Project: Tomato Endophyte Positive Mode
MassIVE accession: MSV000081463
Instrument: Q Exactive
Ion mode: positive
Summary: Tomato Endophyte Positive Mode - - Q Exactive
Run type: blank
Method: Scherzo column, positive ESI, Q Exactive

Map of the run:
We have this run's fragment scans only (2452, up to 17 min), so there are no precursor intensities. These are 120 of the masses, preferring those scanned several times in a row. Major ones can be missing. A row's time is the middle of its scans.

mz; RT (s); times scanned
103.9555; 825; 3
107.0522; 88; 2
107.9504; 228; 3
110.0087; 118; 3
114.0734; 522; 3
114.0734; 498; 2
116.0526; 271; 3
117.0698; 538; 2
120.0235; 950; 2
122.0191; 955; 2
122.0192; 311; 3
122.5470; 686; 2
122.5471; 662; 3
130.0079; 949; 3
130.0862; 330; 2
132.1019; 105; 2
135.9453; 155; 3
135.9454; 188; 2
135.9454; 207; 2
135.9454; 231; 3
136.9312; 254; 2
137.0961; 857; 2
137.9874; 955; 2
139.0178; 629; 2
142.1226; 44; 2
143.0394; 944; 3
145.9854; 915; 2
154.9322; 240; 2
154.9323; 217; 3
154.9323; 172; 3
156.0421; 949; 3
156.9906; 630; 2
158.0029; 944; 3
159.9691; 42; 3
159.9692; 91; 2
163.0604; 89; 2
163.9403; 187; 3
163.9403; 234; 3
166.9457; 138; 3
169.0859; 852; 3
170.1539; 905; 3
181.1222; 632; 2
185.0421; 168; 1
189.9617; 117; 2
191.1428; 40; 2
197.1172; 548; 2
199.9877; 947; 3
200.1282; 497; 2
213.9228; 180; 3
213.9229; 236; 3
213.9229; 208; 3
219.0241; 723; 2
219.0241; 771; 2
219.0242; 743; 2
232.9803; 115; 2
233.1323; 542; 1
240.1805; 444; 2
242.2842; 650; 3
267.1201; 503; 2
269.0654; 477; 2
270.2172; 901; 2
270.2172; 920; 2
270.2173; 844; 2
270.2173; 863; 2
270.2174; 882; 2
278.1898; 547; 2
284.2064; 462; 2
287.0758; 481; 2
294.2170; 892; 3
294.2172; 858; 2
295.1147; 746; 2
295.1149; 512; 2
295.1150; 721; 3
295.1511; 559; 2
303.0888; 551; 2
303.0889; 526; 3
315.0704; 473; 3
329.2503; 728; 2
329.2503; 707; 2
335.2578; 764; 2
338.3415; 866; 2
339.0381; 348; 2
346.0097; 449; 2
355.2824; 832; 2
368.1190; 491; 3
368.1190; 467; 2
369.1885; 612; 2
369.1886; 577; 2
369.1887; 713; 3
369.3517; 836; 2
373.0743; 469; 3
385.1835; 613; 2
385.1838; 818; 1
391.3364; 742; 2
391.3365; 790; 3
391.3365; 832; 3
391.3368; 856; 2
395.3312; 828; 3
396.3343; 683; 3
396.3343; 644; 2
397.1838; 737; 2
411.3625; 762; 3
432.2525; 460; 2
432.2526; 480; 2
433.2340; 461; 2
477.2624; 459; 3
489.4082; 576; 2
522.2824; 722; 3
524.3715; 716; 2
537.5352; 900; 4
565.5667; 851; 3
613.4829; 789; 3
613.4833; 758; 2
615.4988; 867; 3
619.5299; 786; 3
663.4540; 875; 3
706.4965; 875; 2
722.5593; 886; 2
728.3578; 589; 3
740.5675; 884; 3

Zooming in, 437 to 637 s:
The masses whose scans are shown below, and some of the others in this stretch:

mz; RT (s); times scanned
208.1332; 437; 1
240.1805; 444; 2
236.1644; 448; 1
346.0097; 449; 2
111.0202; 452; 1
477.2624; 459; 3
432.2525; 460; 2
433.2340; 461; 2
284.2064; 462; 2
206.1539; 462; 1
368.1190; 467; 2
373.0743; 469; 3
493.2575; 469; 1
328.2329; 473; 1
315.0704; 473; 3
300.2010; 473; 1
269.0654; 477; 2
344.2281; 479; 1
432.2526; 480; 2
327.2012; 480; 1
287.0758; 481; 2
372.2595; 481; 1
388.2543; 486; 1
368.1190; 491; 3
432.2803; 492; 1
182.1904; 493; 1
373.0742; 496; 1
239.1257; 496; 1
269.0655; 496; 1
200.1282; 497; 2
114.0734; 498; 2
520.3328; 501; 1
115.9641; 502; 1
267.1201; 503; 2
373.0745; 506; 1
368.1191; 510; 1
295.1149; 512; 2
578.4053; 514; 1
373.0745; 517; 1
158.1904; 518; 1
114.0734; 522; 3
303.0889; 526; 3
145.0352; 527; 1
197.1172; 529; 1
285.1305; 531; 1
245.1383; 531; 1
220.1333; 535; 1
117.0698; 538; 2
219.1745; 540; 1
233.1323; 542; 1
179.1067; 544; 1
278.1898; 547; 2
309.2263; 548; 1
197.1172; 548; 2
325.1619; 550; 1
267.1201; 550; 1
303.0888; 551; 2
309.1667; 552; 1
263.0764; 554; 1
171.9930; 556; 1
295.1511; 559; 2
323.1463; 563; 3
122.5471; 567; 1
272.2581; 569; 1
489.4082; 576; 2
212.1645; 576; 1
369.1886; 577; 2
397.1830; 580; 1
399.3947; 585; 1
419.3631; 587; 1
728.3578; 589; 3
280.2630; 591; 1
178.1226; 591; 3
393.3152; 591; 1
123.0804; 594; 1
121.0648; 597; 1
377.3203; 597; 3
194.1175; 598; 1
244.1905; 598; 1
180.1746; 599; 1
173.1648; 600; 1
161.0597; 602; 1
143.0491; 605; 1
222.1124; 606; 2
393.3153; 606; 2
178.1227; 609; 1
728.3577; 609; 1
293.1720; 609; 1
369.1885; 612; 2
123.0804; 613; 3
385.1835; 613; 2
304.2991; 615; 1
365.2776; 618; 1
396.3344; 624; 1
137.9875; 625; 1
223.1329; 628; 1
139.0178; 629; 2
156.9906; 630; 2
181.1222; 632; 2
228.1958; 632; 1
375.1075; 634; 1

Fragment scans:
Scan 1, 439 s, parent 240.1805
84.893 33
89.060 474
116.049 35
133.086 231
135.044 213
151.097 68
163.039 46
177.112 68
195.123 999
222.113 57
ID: Neutral losses: C2H7N to 195.123. Likely 3,6,9,12-Tetraoxatetradecan-1-ol, CCOCCOCCOCCOCCO (C10H22O5, [M+NH4]+). (p = 0.71).
Candidates for C10H22O5 [M+NH4]+, with the chance of each:
3,6,9,12-Tetraoxatetradecan-1-ol, CCOCCOCCOCCOCCO (0.71)
other (0.29)

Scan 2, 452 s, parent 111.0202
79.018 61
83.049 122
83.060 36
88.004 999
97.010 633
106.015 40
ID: No confident formula. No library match.

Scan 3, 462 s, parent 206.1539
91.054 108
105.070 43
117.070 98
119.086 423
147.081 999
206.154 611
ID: Composition C13H20NO+; not identified further. (p = 0.99)

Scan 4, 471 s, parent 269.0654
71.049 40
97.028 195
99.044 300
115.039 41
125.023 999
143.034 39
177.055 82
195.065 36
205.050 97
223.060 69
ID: Ion formula probably C12H13O7+. (p = 0.82)

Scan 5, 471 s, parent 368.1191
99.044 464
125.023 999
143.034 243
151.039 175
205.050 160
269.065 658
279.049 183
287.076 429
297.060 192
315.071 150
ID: Composition C13H22NO11+; not identified further. (p = 0.99)

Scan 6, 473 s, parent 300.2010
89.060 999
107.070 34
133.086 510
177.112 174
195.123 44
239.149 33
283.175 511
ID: Hexaethylene glycol, OCCOCCOCCOCCOCCOCCO; C12H26O7, [M+NH4]+. No standard was run. (p = 0.95).
Candidates for C12H26O7 [M+NH4]+, with the chance of each:
Hexaethylene glycol, OCCOCCOCCOCCOCCOCCO (0.95)
other (0.05)

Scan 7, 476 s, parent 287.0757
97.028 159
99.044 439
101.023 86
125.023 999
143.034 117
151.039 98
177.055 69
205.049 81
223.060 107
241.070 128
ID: Ion formula probably C12H15O8+. (p = 0.81)

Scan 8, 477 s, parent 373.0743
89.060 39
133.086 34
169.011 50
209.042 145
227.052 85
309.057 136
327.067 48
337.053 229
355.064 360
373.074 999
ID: Likely formula C13H18O11 ([M+Na]+, ion C13H18NaO11+). (p = 0.96) Likely class: Carboxylic acids and derivatives.

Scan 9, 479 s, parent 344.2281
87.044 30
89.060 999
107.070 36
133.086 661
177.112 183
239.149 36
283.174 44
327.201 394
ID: heptaethylene glycol, OCCOCCOCCOCCOCCOCCOCCO; C14H30O8, [M+NH4]+. No standard was run. (p = 0.96).
Candidates for C14H30O8 [M+NH4]+, with the chance of each:
heptaethylene glycol, OCCOCCOCCOCCOCCOCCOCCO (0.96)
other (0.04)

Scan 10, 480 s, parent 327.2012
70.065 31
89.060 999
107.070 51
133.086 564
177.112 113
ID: Elutes with scan 9, and together they fit one molecule, C14H30O8, as [M+NH4]+ there and [M+H]+ here. So this ion is probably C14H31O8+.

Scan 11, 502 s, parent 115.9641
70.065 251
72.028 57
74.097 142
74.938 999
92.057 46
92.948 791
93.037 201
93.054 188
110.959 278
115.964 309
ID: Likely inorganic or metal-containing ion. (p = 0.80)

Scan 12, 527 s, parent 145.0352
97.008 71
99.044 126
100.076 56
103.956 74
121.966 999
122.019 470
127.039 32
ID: Small ions: 99.044 C5H7O2+. No confident formula. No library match.

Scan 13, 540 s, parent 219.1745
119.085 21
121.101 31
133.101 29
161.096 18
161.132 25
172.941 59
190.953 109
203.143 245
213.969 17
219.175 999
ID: Composition C15H23O+; not identified further. (p = 0.98)

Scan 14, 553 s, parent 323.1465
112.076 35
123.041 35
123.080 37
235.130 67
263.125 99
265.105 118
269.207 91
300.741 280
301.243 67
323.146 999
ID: Neutral losses: C2H4O2 to 263.125. Small ions: 123.080 C8H11O+, 112.076 C6H10NO+. No confident formula. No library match.

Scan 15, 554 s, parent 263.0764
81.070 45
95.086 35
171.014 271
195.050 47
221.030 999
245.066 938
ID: C10H15O8+ fits the precursor's mass; [M+H]+ of C10H14O8. Structure not assigned.

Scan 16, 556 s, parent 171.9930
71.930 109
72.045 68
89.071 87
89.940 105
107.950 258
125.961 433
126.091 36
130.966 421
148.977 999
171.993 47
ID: Likely iron adduct ion: FeC4H8N2O2+. (p = 0.90)

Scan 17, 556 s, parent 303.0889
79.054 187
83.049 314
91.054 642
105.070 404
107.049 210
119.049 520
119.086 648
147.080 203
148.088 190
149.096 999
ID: Small ions: 149.096 C10H13O+, 119.086 C9H11+, 105.070 C8H9+, 91.054 C7H7+, 83.049 C5H7O+. Candidate ion formulas, none certain: C13H19O6S+, score 0.37. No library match.

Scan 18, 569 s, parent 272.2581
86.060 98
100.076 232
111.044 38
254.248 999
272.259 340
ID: Likely formula C16H33NO2 ([M+H]+, ion C16H34NO2+). (p = 0.80).
Candidates for C16H33NO2 [M+H]+, with the chance of each:
CCCCCCCCCCCCN1CCOC(O)C1 (in silico) (0.11)
other (0.89)

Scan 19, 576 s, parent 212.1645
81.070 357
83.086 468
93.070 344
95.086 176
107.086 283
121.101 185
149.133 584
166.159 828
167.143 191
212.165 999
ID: Composition C12H22NO2+; not identified further. (p = 1.00)

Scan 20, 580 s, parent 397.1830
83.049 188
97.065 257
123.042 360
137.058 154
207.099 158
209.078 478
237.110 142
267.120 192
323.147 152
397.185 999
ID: Likely formula C18H30O8 ([M+Na]+, ion C18H30NaO8+). (p = 0.92)

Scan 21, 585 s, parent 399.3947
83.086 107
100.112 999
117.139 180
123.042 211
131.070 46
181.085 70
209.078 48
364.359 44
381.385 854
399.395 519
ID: Likely formula C24H50N2O2 ([M+H]+, ion C24H51N2O2+). (p = 0.96)

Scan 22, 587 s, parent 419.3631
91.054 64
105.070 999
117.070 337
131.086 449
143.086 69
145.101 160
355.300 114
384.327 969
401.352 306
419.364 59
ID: Likely formula C26H46N2O2 ([M+H]+, ion C26H47N2O2+). (p = 0.85)

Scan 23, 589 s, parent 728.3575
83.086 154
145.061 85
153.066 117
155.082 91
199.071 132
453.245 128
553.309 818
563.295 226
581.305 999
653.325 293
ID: Neutral losses: C2H5NO2 to 653.325. Small ions: 155.082 C7H11N2O2+, 153.066 C7H9N2O2+, 145.061 C5H9N2O3+, 83.086 C6H11+. No confident formula. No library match.

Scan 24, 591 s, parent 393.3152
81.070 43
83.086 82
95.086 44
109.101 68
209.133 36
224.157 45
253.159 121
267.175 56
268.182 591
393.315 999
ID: Composition C28H41O+; not identified further. (p = 0.95)

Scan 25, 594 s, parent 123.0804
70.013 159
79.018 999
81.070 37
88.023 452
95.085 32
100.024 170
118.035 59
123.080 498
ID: Likely formula C8H10O ([M+H]+, ion C8H11O+). (p = 0.96)

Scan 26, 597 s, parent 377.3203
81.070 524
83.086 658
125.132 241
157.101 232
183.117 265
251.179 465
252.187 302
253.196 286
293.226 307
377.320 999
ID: Composition C28H41+; not identified further. (p = 0.94).
Candidates, with the chance of each:
CC(C)C(C)C=CC(C)C1CCC2C3=CC=C4C=CCCC4(C)C3=CCC21C as [M+H]+ (0.10)
1alpha-hydroxyvitamin D2, C=C1C(=CC=C2CCCC3(C)C2CCC3C(C)C=CC(C)C(C)C)CC(O)CC1O as [M+H-2H2O]+ (0.03)
other (0.87)

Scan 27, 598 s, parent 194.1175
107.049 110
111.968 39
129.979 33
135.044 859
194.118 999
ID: Composition C11H16NO2+; not identified further. (p = 0.99)

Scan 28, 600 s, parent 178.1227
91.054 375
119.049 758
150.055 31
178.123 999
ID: Composition C11H16NO+; not identified further. (p = 1.00).
Candidates for C11H16NO [M]+, with the chance of each:
[(E)-2-(4-hydroxyphenyl)ethenyl]-trimethylazanium, C[N+](C)(C)C=Cc1ccc(O)cc1 (0.12)
trimethyl(phenacyl)azanium, C[N+](C)(C)CC(=O)c1ccccc1 (0.10)
trimethyl-(4-methylbenzoyl)azanium, Cc1ccc(C(=O)[N+](C)(C)C)cc1 (0.06)
(2-formylphenyl)methyl-trimethylazanium, C[N+](C)(C)Cc1ccccc1C=O (0.05)
other (0.67)

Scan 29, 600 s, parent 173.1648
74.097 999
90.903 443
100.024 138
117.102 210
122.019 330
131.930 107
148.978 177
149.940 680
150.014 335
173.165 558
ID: Neutral losses: C4H8 to 117.102. Likely formula C9H20N2O ([M+H]+, ion C9H21N2O+).

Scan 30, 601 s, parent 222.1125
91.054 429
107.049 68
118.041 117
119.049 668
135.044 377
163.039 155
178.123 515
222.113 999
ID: Composition C12H16NO3+; not identified further. (p = 1.00)

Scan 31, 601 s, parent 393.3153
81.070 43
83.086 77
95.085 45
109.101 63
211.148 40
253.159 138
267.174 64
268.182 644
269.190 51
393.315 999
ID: Composition C28H41O+; not identified further. (p = 0.95)

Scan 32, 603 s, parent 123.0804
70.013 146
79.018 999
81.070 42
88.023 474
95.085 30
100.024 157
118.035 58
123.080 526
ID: Likely formula C8H10O ([M+H]+, ion C8H11O+). (p = 0.96)

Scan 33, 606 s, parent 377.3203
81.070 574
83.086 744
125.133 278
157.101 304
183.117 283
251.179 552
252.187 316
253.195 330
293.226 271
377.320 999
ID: Composition C28H41+; not identified further. (p = 0.94). Likely class: Steroids and steroid derivatives.
Candidates, with the chance of each:
CC(C)C(C)C=CC(C)C1CCC2C3=CC=C4C=CCCC4(C)C3=CCC21C as [M+H]+ (0.10)
1alpha-hydroxyvitamin D2, C=C1C(=CC=C2CCCC3(C)C2CCC3C(C)C=CC(C)C(C)C)CC(O)CC1O as [M+H-2H2O]+ (0.03)
other (0.87)

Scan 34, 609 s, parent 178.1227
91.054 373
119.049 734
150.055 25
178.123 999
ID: Composition C11H16NO+; not identified further. (p = 1.00).
Candidates for C11H16NO [M]+, with the chance of each:
[(E)-2-(4-hydroxyphenyl)ethenyl]-trimethylazanium, C[N+](C)(C)C=Cc1ccc(O)cc1 (0.12)
trimethyl(phenacyl)azanium, C[N+](C)(C)CC(=O)c1ccccc1 (0.10)
trimethyl-(4-methylbenzoyl)azanium, Cc1ccc(C(=O)[N+](C)(C)C)cc1 (0.06)
(2-formylphenyl)methyl-trimethylazanium, C[N+](C)(C)Cc1ccccc1C=O (0.05)
other (0.67)

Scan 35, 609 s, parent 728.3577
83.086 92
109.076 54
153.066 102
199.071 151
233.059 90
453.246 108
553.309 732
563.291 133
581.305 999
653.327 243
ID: Best formula C39H46FN7O6 as [M+H]+; not identified further.

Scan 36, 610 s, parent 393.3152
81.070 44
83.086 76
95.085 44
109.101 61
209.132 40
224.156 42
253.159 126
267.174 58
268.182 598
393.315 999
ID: Composition C28H41O+; not identified further. (p = 0.95)

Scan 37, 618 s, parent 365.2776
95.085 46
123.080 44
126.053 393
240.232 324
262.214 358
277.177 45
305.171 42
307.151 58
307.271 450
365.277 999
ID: [M+Na]+ of C19H38N2O3: Lauramidopropyl betaine, CCCCCCCCCCCC(=O)NCCC[N+](C)(C)CC(=O)[O-], or an isomer much like it. (p = 0.91)

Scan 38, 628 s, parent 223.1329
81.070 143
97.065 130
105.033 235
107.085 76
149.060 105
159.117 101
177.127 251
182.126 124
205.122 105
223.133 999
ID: Composition C13H19O3+; not identified further. (p = 1.00)

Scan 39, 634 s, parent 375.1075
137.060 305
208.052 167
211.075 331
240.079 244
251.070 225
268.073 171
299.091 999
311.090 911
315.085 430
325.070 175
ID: Likely formula C19H18O8 ([M+H]+, ion C19H19O8+). (p = 0.94)

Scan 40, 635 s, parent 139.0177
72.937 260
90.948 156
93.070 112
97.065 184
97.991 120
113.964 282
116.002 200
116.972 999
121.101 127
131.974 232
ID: Likely inorganic or metal-containing ion. (p = 0.80)

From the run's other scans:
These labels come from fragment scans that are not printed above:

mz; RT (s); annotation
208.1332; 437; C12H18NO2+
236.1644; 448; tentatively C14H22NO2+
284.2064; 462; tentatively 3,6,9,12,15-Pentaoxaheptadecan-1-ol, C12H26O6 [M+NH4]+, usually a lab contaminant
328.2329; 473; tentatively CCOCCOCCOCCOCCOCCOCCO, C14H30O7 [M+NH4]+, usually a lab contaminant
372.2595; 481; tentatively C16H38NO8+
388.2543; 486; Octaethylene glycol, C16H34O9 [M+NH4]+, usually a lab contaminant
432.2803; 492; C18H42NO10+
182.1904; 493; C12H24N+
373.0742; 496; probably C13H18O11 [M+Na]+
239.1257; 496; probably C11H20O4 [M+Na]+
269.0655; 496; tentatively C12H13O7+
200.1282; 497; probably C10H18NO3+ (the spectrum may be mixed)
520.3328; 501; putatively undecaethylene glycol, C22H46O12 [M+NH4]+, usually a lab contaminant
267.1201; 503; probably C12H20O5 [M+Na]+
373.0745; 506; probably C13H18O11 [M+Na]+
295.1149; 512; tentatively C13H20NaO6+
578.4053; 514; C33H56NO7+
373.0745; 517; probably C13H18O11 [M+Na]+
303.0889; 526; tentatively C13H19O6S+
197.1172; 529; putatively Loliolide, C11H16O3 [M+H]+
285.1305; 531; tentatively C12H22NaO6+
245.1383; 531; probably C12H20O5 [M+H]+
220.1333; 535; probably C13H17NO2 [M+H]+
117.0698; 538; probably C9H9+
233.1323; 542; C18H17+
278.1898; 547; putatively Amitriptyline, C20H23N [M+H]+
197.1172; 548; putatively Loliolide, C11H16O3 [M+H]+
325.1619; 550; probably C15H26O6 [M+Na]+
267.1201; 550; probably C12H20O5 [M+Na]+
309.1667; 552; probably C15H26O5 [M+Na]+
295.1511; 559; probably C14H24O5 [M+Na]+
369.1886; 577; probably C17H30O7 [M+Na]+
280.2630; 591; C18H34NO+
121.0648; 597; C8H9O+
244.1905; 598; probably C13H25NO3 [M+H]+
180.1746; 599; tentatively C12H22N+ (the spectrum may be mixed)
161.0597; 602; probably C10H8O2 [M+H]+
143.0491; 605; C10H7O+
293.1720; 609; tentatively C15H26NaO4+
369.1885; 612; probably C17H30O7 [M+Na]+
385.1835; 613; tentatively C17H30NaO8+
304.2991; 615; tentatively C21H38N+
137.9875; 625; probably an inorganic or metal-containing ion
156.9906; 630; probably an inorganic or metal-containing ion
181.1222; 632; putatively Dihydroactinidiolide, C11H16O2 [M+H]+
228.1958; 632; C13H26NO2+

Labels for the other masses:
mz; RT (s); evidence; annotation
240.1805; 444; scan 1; likely 3,6,9,12-Tetraoxatetradecan-1-ol, C10H22O5 [M+NH4]+, usually a lab contaminant
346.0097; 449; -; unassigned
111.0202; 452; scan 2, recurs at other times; unassigned (perhaps background, or a peak's tail)
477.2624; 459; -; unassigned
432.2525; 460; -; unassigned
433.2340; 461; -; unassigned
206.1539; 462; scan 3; C13H20NO+
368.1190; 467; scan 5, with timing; probably [M+NH4]+ of the molecule that gives 373.0743 (C13H18O11)
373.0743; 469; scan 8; probably C13H18O11 [M+Na]+
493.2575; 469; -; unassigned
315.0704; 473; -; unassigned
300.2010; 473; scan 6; Hexaethylene glycol, C12H26O7 [M+NH4]+, usually a lab contaminant
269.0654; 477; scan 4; tentatively C12H13O7+
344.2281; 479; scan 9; heptaethylene glycol, C14H30O8 [M+NH4]+, usually a lab contaminant
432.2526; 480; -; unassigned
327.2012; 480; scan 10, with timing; probably [M+H]+ of the molecule that gives 344.2281 (heptaethylene glycol), usually a lab contaminant
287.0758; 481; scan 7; tentatively C12H15O8+
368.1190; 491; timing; probably [M+NH4]+ of the molecule that gives 373.0742 (C13H18O11)
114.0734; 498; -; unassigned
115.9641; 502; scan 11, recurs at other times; probably an inorganic or metal-containing ion (perhaps background, or a peak's tail)
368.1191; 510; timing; probably [M+NH4]+ of the molecule that gives 373.0745 (C13H18O11)
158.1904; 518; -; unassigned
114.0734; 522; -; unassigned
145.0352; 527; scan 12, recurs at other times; unassigned (perhaps background, or a peak's tail)
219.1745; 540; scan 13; C15H23O+
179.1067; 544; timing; probably [M+H-H2O]+ of the molecule that gives 197.1172 (putatively Loliolide)
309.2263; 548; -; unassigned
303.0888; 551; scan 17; unassigned
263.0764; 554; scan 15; probably C10H14O8 [M+H]+
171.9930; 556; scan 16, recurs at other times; probably an iron adduct ion (perhaps background, or a peak's tail)
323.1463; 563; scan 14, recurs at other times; unassigned (perhaps background, or a peak's tail)
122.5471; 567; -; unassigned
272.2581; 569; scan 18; probably C16H33NO2 [M+H]+
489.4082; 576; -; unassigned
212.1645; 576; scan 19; C12H22NO2+
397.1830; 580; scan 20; probably C18H30O8 [M+Na]+
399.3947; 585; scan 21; probably C24H50N2O2 [M+H]+
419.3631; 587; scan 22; probably C26H46N2O2 [M+H]+
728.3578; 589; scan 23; unassigned
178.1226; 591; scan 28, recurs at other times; C11H16NO+ (perhaps background, or a peak's tail)
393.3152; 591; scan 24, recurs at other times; C28H41O+ (perhaps background, or a peak's tail)
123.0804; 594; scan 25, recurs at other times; probably C8H10O [M+H]+ (perhaps background, or a peak's tail)
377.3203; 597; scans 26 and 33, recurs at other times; C28H41+ (perhaps background, or a peak's tail)
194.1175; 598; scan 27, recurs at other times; C11H16NO2+ (perhaps background, or a peak's tail)
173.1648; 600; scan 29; probably C9H20N2O [M+H]+
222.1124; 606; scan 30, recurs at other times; C12H16NO3+ (perhaps background, or a peak's tail)
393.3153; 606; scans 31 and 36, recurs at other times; C28H41O+ (perhaps background, or a peak's tail)
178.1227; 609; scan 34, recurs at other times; C11H16NO+ (perhaps background, or a peak's tail)
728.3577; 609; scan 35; probably C39H46FN7O6 [M+H]+
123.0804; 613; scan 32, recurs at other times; probably C8H10O [M+H]+ (perhaps background, or a peak's tail)
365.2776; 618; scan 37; Lauramidopropyl betaine or an isomer, C19H38N2O3 [M+Na]+, usually a lab contaminant
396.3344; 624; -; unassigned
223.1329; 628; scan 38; C13H19O3+
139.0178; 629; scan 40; probably an inorganic or metal-containing ion
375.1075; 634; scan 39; probably C19H18O8 [M+H]+

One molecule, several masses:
- At 469 s, 2 masses probably come from one molecule, C13H18O11: 373.0743 [M+Na]+ and 368.1190 [M+NH4]+.
- At 479 s, 2 masses probably come from one molecule, heptaethylene glycol (C14H30O8), usually a lab contaminant: 344.2281 [M+NH4]+ and 327.2012 [M+H]+.
- At 496 s, 2 masses probably come from one molecule, C13H18O11: 373.0742 [M+Na]+ and 368.1190 [M+NH4]+.
- At 506 s, 2 masses probably come from one molecule, C13H18O11: 373.0745 [M+Na]+ and 368.1191 [M+NH4]+.
- At 548 s, 2 masses probably come from one molecule, putatively Loliolide (C11H16O3): 197.1172 [M+H]+ and 179.1067 [M+H-H2O]+.